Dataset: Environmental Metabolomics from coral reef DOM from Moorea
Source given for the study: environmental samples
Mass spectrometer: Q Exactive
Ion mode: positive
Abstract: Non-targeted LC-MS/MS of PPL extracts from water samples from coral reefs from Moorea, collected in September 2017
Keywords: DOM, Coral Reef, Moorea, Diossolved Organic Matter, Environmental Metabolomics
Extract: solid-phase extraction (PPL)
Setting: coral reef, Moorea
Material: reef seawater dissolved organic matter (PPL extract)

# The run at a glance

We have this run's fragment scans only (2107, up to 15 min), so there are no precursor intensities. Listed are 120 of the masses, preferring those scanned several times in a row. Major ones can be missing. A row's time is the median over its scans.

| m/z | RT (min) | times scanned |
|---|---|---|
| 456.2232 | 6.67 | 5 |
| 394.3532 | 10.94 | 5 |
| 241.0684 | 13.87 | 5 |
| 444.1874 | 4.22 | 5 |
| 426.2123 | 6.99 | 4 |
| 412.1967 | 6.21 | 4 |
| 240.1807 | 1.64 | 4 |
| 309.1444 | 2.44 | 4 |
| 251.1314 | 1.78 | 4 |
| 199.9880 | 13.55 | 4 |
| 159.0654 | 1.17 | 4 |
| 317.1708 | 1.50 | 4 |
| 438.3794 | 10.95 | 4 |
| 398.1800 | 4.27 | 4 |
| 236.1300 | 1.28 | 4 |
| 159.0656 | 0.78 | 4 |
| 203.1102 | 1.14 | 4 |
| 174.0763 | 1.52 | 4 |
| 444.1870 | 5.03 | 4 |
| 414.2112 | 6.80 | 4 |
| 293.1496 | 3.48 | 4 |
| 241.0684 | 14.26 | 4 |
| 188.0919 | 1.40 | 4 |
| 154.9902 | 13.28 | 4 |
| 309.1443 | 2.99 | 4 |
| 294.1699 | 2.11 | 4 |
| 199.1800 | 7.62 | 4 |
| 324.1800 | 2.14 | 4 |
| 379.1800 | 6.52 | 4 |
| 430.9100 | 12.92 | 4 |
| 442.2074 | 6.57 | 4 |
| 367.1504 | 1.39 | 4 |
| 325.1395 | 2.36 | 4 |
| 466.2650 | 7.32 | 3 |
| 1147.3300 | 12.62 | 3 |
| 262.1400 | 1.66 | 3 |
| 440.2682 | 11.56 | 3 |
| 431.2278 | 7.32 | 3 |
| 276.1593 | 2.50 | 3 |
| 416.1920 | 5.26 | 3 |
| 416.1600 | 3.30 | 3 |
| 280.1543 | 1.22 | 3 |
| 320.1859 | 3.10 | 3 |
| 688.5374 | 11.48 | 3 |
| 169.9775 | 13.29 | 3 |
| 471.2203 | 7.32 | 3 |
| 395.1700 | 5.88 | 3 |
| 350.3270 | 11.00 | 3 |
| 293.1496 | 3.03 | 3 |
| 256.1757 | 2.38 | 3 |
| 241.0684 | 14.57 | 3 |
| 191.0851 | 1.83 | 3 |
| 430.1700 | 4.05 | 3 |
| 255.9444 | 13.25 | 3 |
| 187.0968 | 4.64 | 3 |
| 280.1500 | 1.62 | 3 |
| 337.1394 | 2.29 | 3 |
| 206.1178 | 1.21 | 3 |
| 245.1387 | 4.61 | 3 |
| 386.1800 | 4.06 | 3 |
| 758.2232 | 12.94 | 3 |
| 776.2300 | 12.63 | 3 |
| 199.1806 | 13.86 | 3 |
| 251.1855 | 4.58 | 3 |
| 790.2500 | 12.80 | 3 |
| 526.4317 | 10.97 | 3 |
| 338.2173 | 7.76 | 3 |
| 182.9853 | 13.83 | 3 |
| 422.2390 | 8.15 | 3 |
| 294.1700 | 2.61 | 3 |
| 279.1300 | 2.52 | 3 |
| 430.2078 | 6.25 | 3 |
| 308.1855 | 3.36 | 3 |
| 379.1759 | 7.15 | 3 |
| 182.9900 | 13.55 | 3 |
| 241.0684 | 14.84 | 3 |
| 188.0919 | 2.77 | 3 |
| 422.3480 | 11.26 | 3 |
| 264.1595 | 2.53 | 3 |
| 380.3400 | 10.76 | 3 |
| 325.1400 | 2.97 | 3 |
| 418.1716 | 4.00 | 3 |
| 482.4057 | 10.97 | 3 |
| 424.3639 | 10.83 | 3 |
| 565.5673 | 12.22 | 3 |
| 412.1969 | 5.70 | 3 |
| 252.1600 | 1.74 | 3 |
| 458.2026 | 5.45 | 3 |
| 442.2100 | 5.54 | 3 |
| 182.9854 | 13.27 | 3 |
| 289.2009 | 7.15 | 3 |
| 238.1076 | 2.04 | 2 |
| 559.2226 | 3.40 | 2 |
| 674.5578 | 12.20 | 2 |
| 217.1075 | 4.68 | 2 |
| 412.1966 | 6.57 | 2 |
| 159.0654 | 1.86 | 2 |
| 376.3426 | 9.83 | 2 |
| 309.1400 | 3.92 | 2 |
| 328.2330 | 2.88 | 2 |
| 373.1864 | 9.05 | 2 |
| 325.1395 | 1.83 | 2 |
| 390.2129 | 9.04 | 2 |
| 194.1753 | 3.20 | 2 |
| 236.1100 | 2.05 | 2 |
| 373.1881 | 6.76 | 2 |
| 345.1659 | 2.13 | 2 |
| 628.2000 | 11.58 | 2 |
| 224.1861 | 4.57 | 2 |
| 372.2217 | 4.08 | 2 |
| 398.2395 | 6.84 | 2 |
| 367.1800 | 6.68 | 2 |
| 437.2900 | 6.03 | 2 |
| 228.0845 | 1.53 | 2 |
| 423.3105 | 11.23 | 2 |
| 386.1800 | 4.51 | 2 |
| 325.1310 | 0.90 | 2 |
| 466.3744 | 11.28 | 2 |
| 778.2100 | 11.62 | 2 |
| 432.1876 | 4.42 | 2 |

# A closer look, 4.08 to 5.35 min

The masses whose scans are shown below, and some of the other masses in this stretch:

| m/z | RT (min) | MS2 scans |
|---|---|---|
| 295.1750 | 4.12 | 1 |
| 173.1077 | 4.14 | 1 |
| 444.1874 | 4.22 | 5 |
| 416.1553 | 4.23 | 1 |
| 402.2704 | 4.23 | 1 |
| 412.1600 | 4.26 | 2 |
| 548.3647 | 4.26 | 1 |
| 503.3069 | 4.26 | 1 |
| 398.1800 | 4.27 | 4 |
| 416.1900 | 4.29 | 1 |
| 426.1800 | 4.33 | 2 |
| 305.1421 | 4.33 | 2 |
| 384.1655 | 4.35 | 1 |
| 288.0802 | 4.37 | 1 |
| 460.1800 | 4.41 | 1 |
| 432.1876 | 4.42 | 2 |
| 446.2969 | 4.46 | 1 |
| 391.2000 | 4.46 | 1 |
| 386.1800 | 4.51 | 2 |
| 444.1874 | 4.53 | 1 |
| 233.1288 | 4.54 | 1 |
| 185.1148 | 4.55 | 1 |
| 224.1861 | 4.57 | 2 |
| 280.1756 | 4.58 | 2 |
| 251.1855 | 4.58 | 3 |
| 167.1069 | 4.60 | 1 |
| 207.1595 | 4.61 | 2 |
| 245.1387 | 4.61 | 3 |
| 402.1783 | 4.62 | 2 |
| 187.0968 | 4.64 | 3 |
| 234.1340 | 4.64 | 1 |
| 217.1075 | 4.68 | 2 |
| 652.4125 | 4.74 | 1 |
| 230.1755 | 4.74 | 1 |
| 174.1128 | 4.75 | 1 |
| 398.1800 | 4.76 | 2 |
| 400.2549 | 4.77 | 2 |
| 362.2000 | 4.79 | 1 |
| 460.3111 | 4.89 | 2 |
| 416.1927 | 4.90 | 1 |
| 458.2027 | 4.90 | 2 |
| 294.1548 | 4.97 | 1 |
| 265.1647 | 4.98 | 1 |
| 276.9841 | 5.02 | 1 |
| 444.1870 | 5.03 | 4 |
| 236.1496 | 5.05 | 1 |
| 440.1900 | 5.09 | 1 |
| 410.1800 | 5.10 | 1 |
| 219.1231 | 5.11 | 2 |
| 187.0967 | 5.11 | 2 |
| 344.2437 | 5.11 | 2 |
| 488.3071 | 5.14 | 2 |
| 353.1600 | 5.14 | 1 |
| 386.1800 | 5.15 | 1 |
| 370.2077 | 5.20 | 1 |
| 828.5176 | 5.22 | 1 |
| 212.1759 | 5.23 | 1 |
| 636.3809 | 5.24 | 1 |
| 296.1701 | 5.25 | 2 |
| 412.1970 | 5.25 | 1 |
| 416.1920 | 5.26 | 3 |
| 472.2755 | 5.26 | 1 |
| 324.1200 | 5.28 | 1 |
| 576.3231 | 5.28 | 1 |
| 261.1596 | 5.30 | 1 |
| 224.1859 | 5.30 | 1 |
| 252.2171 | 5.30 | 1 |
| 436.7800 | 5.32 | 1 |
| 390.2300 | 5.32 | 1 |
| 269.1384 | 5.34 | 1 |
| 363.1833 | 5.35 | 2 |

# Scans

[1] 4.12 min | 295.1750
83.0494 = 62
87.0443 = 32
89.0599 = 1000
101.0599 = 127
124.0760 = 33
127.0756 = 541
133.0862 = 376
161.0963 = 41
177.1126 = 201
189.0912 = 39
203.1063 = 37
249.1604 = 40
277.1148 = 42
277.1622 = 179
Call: C13H27O7+; most likely C13H26O7 as [M+H]+. No structure assigned.
Peak formulas, by exact mass: 177.1126 C8H17O4+; 161.0963 C11H13O+; 133.0862 C6H13O3+; 127.0756 C7H11O2+; 101.0599 C5H9O2+; 89.0599 C4H9O2+; 83.0494 C5H7O+

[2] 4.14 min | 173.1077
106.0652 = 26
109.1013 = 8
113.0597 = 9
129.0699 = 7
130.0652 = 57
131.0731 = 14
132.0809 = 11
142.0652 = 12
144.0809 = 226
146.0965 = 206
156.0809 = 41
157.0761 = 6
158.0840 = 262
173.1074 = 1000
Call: Composition C11H13N2+; not identified further.
Peak formulas, by exact mass: 173.1074 precursor; 158.0840 C10H10N2+•; 156.0809 C11H10N+ (NH3 lost); 146.0965 C10H12N+ (HCN lost); 144.0809 C10H10N+ (CH3N lost); 142.0652 C10H8N+ (CH5N lost); 132.0809 C9H10N+ (C2H3N lost); 130.0652 C9H8N+ (C2H5N lost); 106.0652 C7H8N+ (C4H5N lost)

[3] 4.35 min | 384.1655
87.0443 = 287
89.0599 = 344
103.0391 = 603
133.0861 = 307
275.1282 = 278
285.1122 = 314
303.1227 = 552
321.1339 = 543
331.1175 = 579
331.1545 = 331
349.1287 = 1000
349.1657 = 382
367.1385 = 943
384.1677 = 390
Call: Composition C18H26NO8+; not identified further.
Peak formulas, by exact mass: 384.1677 precursor; 367.1385 C18H23O8+ (NH3 lost); 349.1287 C18H21O7+ (H2O + NH3 lost); 331.1175 C18H19O6+ (2 H2O + NH3 lost); 321.1339 C17H21O6+ (CH5NO2 lost); 303.1227 C17H19O5+; 285.1122 C17H17O4+; 275.1282 C16H19O4+; 133.0861 C6H13O3+; 103.0391 C4H7O3+; 89.0599 C4H9O2+; 87.0443 C4H7O2+

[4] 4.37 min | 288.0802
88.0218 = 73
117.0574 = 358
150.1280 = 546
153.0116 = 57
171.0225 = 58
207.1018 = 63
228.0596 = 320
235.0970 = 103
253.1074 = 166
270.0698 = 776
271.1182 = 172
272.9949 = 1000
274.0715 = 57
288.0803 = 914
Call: Composition C14H14N3O2S+; not identified further. This scan alone may not settle the call.

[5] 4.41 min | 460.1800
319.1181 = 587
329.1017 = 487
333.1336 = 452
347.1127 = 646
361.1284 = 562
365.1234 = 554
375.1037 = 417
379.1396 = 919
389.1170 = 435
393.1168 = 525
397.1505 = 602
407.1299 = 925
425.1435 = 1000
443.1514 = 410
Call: Composition C20H30NO11+; not identified further.
Peak formulas, by exact mass: 425.1435 C20H25O10+ (H2O + NH3 lost); 397.1505 C19H25O9+ (CH5NO2 lost); 379.1396 C19H23O8+; 365.1234 C18H21O8+; 361.1284 C19H21O7+; 347.1127 C18H19O7+; 333.1336 C18H21O6+; 329.1017 C18H17O6+; 319.1181 C17H19O6+

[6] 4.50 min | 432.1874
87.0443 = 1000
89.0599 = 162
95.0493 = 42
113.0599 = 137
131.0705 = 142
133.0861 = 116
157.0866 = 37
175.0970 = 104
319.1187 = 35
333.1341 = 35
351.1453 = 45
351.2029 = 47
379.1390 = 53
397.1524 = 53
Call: Ion formula probably C19H30NO10+. This ion alone may not settle the call.
Peak formulas, by exact mass: 379.1390 C19H23O8+ (2 H2O + NH3 lost); 351.1453 C18H23O7+; 175.0970 C8H15O4+; 133.0861 C6H13O3+; 131.0705 C6H11O3+; 113.0599 C6H9O2+; 95.0493 C6H7O+; 89.0599 C4H9O2+; 87.0443 C4H7O2+

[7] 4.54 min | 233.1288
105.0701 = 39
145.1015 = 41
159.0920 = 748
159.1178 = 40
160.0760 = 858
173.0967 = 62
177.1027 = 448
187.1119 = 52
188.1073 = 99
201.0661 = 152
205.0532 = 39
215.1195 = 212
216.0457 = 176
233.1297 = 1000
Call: C13H17N2O2+; most likely C13H16N2O2 as [M+H]+. No structure assigned. Class: Indoles and derivatives.
Peak formulas, by exact mass: 233.1297 precursor; 188.1073 C12H14NO+ (CH3NO lost); 177.1027 C10H13N2O+ (C3H4O lost); 173.0967 C12H13O+ (CH4N2O lost); 160.0760 C10H10NO+ (C3H7NO lost); 159.1178 C12H15+ (CH2N2O2 lost); 159.0920 C10H11N2+ (C3H6O2 lost); 145.1015 C11H13+ (C2H4N2O2 lost); 105.0701 C8H9+
Possible structures for C13H16N2O2 [M+H]+ (probability): 0.10 C3:0 Serotonin, CCC(=O)NCCc1c[nH]c2ccc(O)cc12 (in silico); 0.90 not listed

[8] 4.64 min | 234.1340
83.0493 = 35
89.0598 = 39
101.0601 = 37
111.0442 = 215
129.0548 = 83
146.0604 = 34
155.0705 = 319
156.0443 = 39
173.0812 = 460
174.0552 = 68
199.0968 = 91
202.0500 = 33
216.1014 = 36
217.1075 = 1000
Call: Composition C10H20NO5+; not identified further.
Peak formulas, by exact mass: 217.1075 C10H17O5+ (NH3 lost); 199.0968 C10H15O4+ (H2O + NH3 lost); 173.0812 C8H13O4+ (C2H7NO lost); 155.0705 C8H11O3+; 129.0548 C6H9O3+; 111.0442 C6H7O2+

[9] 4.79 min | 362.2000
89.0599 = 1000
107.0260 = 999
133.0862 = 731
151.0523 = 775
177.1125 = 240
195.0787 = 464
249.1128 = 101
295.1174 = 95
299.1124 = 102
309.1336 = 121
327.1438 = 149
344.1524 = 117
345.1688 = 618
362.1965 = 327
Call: Fragments with one fitting formula: 133.0862 C6H13O3+, 89.0599 C4H9O2+.

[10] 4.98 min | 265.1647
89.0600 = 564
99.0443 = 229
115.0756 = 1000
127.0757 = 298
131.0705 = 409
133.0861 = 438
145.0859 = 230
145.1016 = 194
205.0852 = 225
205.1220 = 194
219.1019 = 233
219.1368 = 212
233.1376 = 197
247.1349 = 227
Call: Composition C12H25O6+; not identified further.
Peak formulas, by exact mass: 233.1376 C11H21O5+ (CH4O lost); 145.1016 C11H13+; 145.0859 C7H13O3+; 133.0861 C6H13O3+; 131.0705 C6H11O3+; 127.0757 C7H11O2+; 115.0756 C6H11O2+; 99.0443 C5H7O2+; 89.0600 C4H9O2+

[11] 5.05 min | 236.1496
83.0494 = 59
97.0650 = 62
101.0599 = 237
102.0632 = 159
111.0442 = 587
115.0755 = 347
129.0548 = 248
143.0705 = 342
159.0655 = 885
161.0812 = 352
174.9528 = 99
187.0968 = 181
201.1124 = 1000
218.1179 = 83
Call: C10H22NO5+; most likely C10H18O5 as [M+NH4]+. No structure assigned.
Peak formulas, by exact mass: 201.1124 C10H17O4+ (H2O + NH3 lost); 187.0968 C9H15O4+; 161.0812 C7H13O4+ (C3H9NO lost); 159.0655 C7H11O4+; 143.0705 C7H11O3+; 129.0548 C6H9O3+; 115.0755 C6H11O2+; 111.0442 C6H7O2+; 101.0599 C5H9O2+; 97.0650 C6H9O+; 83.0494 C5H7O+
Possible structures for C10H18O5 [M+NH4]+ (probability): 0.08 6-O-(3-hydroxypropyl) 1-O-methyl hexanedioate, COC(=O)CCCCC(=O)OCCCO; 0.05 7-(3-hydroxypropoxy)-7-oxoheptanoic acid, O=C(O)CCCCCC(=O)OCCCO (in silico); 0.87 not listed

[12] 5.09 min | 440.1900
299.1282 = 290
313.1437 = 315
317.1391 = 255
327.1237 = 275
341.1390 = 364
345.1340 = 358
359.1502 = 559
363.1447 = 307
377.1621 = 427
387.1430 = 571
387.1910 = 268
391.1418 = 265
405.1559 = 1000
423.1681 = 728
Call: C21H30NO9+; most likely C21H26O9 as [M+NH4]+. No structure assigned.
Peak formulas, by exact mass: 405.1559 C21H25O8+ (H2O + NH3 lost); 387.1430 C21H23O7+ (2 H2O + NH3 lost); 363.1447 C19H23O7+ (C2H7NO2 lost); 359.1502 C20H23O6+; 345.1340 C19H21O6+; 341.1390 C20H21O5+; 327.1237 C19H19O5+; 317.1391 C18H21O5+; 313.1437 C19H21O4+; 299.1282 C18H19O4+

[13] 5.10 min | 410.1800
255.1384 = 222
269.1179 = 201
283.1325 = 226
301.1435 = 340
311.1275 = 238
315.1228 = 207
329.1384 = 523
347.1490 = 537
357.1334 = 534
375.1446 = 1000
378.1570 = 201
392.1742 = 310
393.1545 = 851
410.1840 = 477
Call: C20H28NO8+; most likely C20H24O8 as [M+NH4]+. No structure assigned.
Peak formulas, by exact mass: 410.1840 precursor; 393.1545 C20H25O8+ (NH3 lost); 375.1446 C20H23O7+ (H2O + NH3 lost); 357.1334 C20H21O6+ (2 H2O + NH3 lost); 347.1490 C19H23O6+ (CH5NO2 lost); 329.1384 C19H21O5+; 315.1228 C18H19O5+; 311.1275 C19H19O4+; 301.1435 C18H21O4+; 283.1325 C18H19O3+; 269.1179 C17H17O3+; 255.1384 C17H19O2+

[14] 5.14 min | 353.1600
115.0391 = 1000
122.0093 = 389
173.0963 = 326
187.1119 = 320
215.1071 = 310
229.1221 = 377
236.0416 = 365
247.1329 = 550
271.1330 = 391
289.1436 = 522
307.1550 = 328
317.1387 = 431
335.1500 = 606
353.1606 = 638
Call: Composition C18H25O7+; not identified further.
Peak formulas, by exact mass: 353.1606 precursor; 335.1500 C18H23O6+ (H2O lost); 317.1387 C18H21O5+ (2 H2O lost); 307.1550 C17H23O5+ (CH2O2 lost); 289.1436 C17H21O4+ (CH2O2 + H2O lost); 271.1330 C17H19O3+; 247.1329 C15H19O3+; 229.1221 C15H17O2+; 215.1071 C14H15O2+; 187.1119 C13H15O+; 173.0963 C12H13O+; 115.0391 C5H7O3+

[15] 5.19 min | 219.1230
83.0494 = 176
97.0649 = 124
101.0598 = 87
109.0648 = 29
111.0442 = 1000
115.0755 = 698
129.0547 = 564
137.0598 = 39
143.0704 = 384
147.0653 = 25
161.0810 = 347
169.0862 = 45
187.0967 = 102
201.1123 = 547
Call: Appears at about the same time as scan 11, and the two masses fit one molecule, C10H18O5, as [M+NH4]+ there and [M+H]+ here. The ion is then C10H19O5+.
Peak formulas, by exact mass: 201.1123 C10H17O4+ (H2O lost); 187.0967 C9H15O4+ (CH4O lost); 169.0862 C9H13O3+; 161.0810 C7H13O4+ (C3H6O lost); 143.0704 C7H11O3+ (C3H8O2 lost); 129.0547 C6H9O3+ (C4H10O2 lost); 115.0755 C6H11O2+; 111.0442 C6H7O2+; 101.0598 C5H9O2+; 97.0649 C6H9O+; 83.0494 C5H7O+
Possible structures for C10H18O5 [M+H]+ (probability): 0.13 6-O-(3-hydroxypropyl) 1-O-methyl hexanedioate, COC(=O)CCCCC(=O)OCCCO; 0.10 7-(3-hydroxypropoxy)-7-oxoheptanoic acid, O=C(O)CCCCCC(=O)OCCCO (in silico); 0.04 7-(2-methoxyethoxy)-7-oxoheptanoic acid, COCCOC(=O)CCCCCC(=O)O; 0.73 not listed

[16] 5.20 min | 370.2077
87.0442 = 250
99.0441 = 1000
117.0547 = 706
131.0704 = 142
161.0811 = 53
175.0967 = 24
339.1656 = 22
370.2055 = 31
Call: Tentatively COC(=O)CCOCCOCCOCCOCCOCCC(=O)O or a related isomer (C15H28O9, [M+NH4]+). Class: Carboxylic acids and derivatives.
Peak formulas, by exact mass: 370.2055 precursor; 161.0811 C7H13O4+; 131.0704 C6H11O3+; 117.0547 C5H9O3+; 99.0441 C5H7O2+; 87.0442 C4H7O2+
Possible structures for C15H28O9 [M+NH4]+ (probability): 0.36 COC(=O)CCOCCOCCOCCOCCOCCC(=O)O; 0.16 COC(=O)CCOCCOCCOCCOCCOCC(=O)OC; 0.48 not listed

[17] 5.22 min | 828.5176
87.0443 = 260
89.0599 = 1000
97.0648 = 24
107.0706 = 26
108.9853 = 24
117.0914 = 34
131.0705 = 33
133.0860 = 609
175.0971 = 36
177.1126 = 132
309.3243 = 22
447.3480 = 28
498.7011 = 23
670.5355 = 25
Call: [M+NH4]+ of C36H74O19; best candidate, uncertain: OCCOCCOCCOCCOCCOCCOCCOCCOCCOCCOCCOCCOCCOCCOCCOCCOCCOCCO. Class: Organooxygen compounds.
Peak formulas, by exact mass: 177.1126 C8H17O4+; 133.0860 C6H13O3+; 89.0599 C4H9O2+; 87.0443 C4H7O2+
Possible structures for C36H74O19 [M+NH4]+ (probability): 0.70 OCCOCCOCCOCCOCCOCCOCCOCCOCCOCCOCCOCCOCCOCCOCCOCCOCCOCCO; 0.30 not listed

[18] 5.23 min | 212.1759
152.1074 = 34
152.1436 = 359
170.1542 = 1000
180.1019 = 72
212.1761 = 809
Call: C11H22N3O+; most likely C11H21N3O as [M+H]+. No structure assigned.
Peak formulas, by exact mass: 212.1761 precursor; 170.1542 C10H20NO+ (CH2N2 lost); 152.1436 C10H18N+ (CH4N2O lost)

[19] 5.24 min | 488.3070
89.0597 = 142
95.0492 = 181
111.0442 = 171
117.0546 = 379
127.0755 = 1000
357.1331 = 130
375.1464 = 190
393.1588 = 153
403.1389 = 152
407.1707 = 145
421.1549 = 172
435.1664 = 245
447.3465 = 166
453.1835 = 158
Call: C21H46NO11+; most likely C21H42O11 as [M+NH4]+. No structure assigned. Some main peaks are unassigned, so the spectrum may be mixed.

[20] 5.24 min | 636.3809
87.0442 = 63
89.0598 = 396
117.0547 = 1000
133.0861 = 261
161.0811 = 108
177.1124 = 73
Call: [M+NH4]+ of C27H54O15, probably COC(=O)COCCOCCOCCOCCOCCOCCOCCOCCOCCOCCOCCOCCO. Class: Carboxylic acids and derivatives.
Peak formulas, by exact mass: 177.1124 C8H17O4+ (*CCOCCOCCOCCO); 161.0811 C7H13O4+; 133.0861 C6H13O3+ (*CCOCCOCCO); 117.0547 C5H9O3+; 89.0598 C4H9O2+ (*CCOCCO); 87.0442 C4H7O2+
Possible structures for C27H54O15 [M+NH4]+ (probability): 0.74 COC(=O)COCCOCCOCCOCCOCCOCCOCCOCCOCCOCCOCCOCCO; 0.06 O=C(O)CCOCCOCCOCCOCCOCCOCCOCCOCCOCCOCCOCCOCCO; 0.20 not listed

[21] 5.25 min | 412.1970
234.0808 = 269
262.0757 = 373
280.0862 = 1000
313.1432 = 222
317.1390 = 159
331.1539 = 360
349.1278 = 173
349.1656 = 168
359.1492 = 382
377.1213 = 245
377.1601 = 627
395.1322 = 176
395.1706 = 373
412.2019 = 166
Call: C20H30NO8+; most likely C20H26O8 as [M+NH4]+. No structure assigned.
Peak formulas, by exact mass: 412.2019 precursor; 395.1706 C20H27O8+ (NH3 lost); 377.1601 C20H25O7+ (H2O + NH3 lost); 359.1492 C20H23O6+ (2 H2O + NH3 lost); 349.1656 C19H25O6+ (CH5NO2 lost); 349.1278 C18H21O7+; 331.1539 C19H23O5+; 317.1390 C18H21O5+; 313.1432 C19H21O4+

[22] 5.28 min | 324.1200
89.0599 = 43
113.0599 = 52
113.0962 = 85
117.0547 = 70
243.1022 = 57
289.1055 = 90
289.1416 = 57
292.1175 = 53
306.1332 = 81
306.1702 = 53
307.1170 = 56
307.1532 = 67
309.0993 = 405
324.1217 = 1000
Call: Fragments with one fitting formula: 117.0547 C5H9O3+, 113.0962 C7H13O+, 113.0599 C6H9O2+, 89.0599 C4H9O2+.

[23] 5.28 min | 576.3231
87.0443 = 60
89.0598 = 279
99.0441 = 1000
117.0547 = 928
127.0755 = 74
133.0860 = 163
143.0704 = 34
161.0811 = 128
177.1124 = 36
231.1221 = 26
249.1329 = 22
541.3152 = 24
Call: C24H50NO14+; most likely C24H46O14 as [M+NH4]+. No structure assigned. Class: Carboxylic acids and derivatives.
Peak formulas, by exact mass: 161.0811 C7H13O4+; 133.0860 C6H13O3+; 127.0755 C7H11O2+; 117.0547 C5H9O3+; 99.0441 C5H7O2+; 89.0598 C4H9O2+; 87.0443 C4H7O2+
Possible structures for C24H46O14 [M+NH4]+ (probability): 0.43 O=C(O)CCOCCOCCOCCOCCOCCOCCOCCOCCOCCOCCC(=O)O; 0.03 O=C(CCOCCOCCC(=O)OCCOCCOCCOCCO)OCCOCCOCCOCCO (in silico); 0.54 not listed

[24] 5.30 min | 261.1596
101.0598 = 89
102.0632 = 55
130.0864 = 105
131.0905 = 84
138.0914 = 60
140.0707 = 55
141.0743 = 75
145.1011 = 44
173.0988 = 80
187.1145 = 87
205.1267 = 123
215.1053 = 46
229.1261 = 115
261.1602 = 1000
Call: Ion formula probably C15H21N2O2+. This ion alone may not settle the call.
Peak formulas, by exact mass: 261.1602 precursor; 145.1011 C11H13+; 140.0707 C7H10NO2+; 138.0914 C8H12NO+; 130.0864 C6H12NO2+; 101.0598 C5H9O2+

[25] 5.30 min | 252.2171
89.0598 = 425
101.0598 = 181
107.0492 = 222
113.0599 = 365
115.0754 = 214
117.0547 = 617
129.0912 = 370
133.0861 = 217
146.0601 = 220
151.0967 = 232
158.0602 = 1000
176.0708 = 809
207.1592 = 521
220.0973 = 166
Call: C12H30NO4+; most likely C12H26O4 as [M+NH4]+. No structure assigned. Class: Organooxygen compounds. This scan alone may not settle the call.
Peak formulas, by exact mass: 207.1592 C10H23O4+ (C2H7N lost); 151.0967 C6H15O4+; 133.0861 C6H13O3+; 129.0912 C7H13O2+; 117.0547 C5H9O3+; 115.0754 C6H11O2+; 113.0599 C6H9O2+; 101.0598 C5H9O2+; 89.0598 C4H9O2+

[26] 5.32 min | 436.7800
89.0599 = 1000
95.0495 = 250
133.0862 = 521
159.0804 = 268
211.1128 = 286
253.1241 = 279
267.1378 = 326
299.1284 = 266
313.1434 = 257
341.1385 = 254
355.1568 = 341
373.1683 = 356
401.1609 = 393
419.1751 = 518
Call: Fragments with one fitting formula: 133.0862 C6H13O3+, 95.0495 C6H7O+, 89.0599 C4H9O2+.

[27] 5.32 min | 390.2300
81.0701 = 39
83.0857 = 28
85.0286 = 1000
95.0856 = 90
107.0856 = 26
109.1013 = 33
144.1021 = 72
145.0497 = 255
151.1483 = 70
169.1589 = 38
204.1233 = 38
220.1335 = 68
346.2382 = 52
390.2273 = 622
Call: Ion formula probably C22H32NO5+.
Peak formulas, by exact mass: 390.2273 precursor; 346.2382 C21H32NO3+ (CO2 lost); 220.1335 C13H18NO2+; 151.1483 C11H19+; 145.0497 C6H9O4+; 144.1021 C7H14NO2+; 95.0856 C7H11+; 85.0286 C4H5O2+

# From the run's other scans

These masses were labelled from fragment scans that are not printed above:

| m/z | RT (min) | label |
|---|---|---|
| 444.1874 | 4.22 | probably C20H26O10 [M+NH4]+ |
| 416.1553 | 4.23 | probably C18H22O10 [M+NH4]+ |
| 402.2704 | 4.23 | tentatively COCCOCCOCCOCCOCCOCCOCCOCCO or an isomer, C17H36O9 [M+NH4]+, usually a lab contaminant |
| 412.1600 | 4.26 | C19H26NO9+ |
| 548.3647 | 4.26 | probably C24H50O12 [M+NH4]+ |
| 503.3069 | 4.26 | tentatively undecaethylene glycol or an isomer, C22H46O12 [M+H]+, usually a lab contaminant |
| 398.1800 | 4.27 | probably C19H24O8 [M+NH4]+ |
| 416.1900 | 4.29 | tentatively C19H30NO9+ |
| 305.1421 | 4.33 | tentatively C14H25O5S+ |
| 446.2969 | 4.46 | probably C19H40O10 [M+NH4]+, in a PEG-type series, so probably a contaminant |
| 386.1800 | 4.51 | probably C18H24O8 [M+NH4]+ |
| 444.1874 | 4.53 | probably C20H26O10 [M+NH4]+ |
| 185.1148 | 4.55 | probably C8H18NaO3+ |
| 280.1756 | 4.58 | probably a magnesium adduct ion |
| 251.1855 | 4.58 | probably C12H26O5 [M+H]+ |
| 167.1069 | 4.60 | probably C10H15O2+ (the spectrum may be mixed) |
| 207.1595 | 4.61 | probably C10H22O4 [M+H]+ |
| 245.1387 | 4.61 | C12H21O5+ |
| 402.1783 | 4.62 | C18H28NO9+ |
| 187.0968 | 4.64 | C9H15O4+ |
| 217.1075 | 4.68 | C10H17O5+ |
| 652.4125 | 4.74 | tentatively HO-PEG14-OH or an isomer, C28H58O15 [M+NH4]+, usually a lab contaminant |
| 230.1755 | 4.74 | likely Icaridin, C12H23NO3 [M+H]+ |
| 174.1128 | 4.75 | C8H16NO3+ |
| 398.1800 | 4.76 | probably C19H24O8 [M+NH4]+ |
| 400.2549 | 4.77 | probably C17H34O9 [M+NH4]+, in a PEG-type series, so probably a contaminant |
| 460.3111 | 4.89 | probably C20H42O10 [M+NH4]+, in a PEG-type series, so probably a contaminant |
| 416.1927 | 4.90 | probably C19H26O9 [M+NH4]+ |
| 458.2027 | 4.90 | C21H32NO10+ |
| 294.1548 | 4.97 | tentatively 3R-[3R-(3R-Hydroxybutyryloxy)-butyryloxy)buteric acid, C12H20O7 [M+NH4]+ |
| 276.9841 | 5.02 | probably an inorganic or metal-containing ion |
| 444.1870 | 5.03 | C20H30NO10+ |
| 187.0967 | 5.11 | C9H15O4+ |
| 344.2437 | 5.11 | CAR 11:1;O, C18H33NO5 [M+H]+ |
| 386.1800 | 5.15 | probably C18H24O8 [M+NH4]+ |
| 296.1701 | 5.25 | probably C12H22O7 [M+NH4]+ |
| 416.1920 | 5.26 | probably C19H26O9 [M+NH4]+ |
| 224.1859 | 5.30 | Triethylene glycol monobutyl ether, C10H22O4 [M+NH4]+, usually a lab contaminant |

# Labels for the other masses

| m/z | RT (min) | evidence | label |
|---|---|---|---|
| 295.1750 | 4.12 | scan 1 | probably C13H26O7 [M+H]+ |
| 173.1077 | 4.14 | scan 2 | C11H13N2+ |
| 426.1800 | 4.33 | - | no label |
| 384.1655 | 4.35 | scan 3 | C18H26NO8+ |
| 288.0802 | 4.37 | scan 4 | probably C14H14N3O2S+ |
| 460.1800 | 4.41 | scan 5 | C20H30NO11+ |
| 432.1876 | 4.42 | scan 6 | tentatively C19H30NO10+ |
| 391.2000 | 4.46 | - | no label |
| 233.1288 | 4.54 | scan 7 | probably C13H16N2O2 [M+H]+ |
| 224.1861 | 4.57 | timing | probably [M+NH4]+ of the molecule that gives 207.1595 (C10H22O4) |
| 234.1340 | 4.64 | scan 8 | C10H20NO5+ |
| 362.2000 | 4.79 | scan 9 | no label |
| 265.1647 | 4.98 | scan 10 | C12H25O6+ |
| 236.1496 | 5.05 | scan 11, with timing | probably [M+NH4]+ of the molecule that gives 219.1231 (C10H18O5) |
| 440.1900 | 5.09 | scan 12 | probably C21H26O9 [M+NH4]+ |
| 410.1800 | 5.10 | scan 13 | probably C20H24O8 [M+NH4]+ |
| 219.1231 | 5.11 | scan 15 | probably C10H18O5 [M+H]+ |
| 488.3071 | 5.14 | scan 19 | probably C21H42O11 [M+NH4]+ (the spectrum may be mixed), in a PEG-type series, so probably a contaminant |
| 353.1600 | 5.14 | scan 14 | C18H25O7+ |
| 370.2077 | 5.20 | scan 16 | tentatively COC(=O)CCOCCOCCOCCOCCOCCC(=O)O or an isomer, C15H28O9 [M+NH4]+, usually a lab contaminant |
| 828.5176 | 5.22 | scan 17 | tentatively OCCOCCOCCOCCOCCOCCOCCOCCOCCOCCOCCOCCOCCOCCOCCOCCOCCOCCO, C36H74O19 [M+NH4]+, usually a lab contaminant |
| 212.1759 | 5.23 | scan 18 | probably C11H21N3O [M+H]+ |
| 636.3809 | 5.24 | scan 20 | likely COC(=O)COCCOCCOCCOCCOCCOCCOCCOCCOCCOCCOCCOCCO, C27H54O15 [M+NH4]+, usually a lab contaminant |
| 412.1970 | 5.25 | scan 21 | probably C20H26O8 [M+NH4]+ |
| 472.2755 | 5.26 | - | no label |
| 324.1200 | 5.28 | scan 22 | no label |
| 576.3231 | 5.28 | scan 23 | probably C24H46O14 [M+NH4]+ |
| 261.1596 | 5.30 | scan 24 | tentatively C15H21N2O2+ |
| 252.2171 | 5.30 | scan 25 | probably C12H26O4 [M+NH4]+ |
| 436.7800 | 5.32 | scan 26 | no label |
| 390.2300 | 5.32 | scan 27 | tentatively C22H32NO5+ |
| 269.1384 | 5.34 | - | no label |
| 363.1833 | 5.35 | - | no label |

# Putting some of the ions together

- At 4.61 min, 2 masses probably come from one molecule, C10H22O4: 207.1595 [M+H]+ and 224.1861 [M+NH4]+.
- At 5.11 min, 2 masses probably come from one molecule, C10H18O5: 219.1231 [M+H]+ and 236.1496 [M+NH4]+.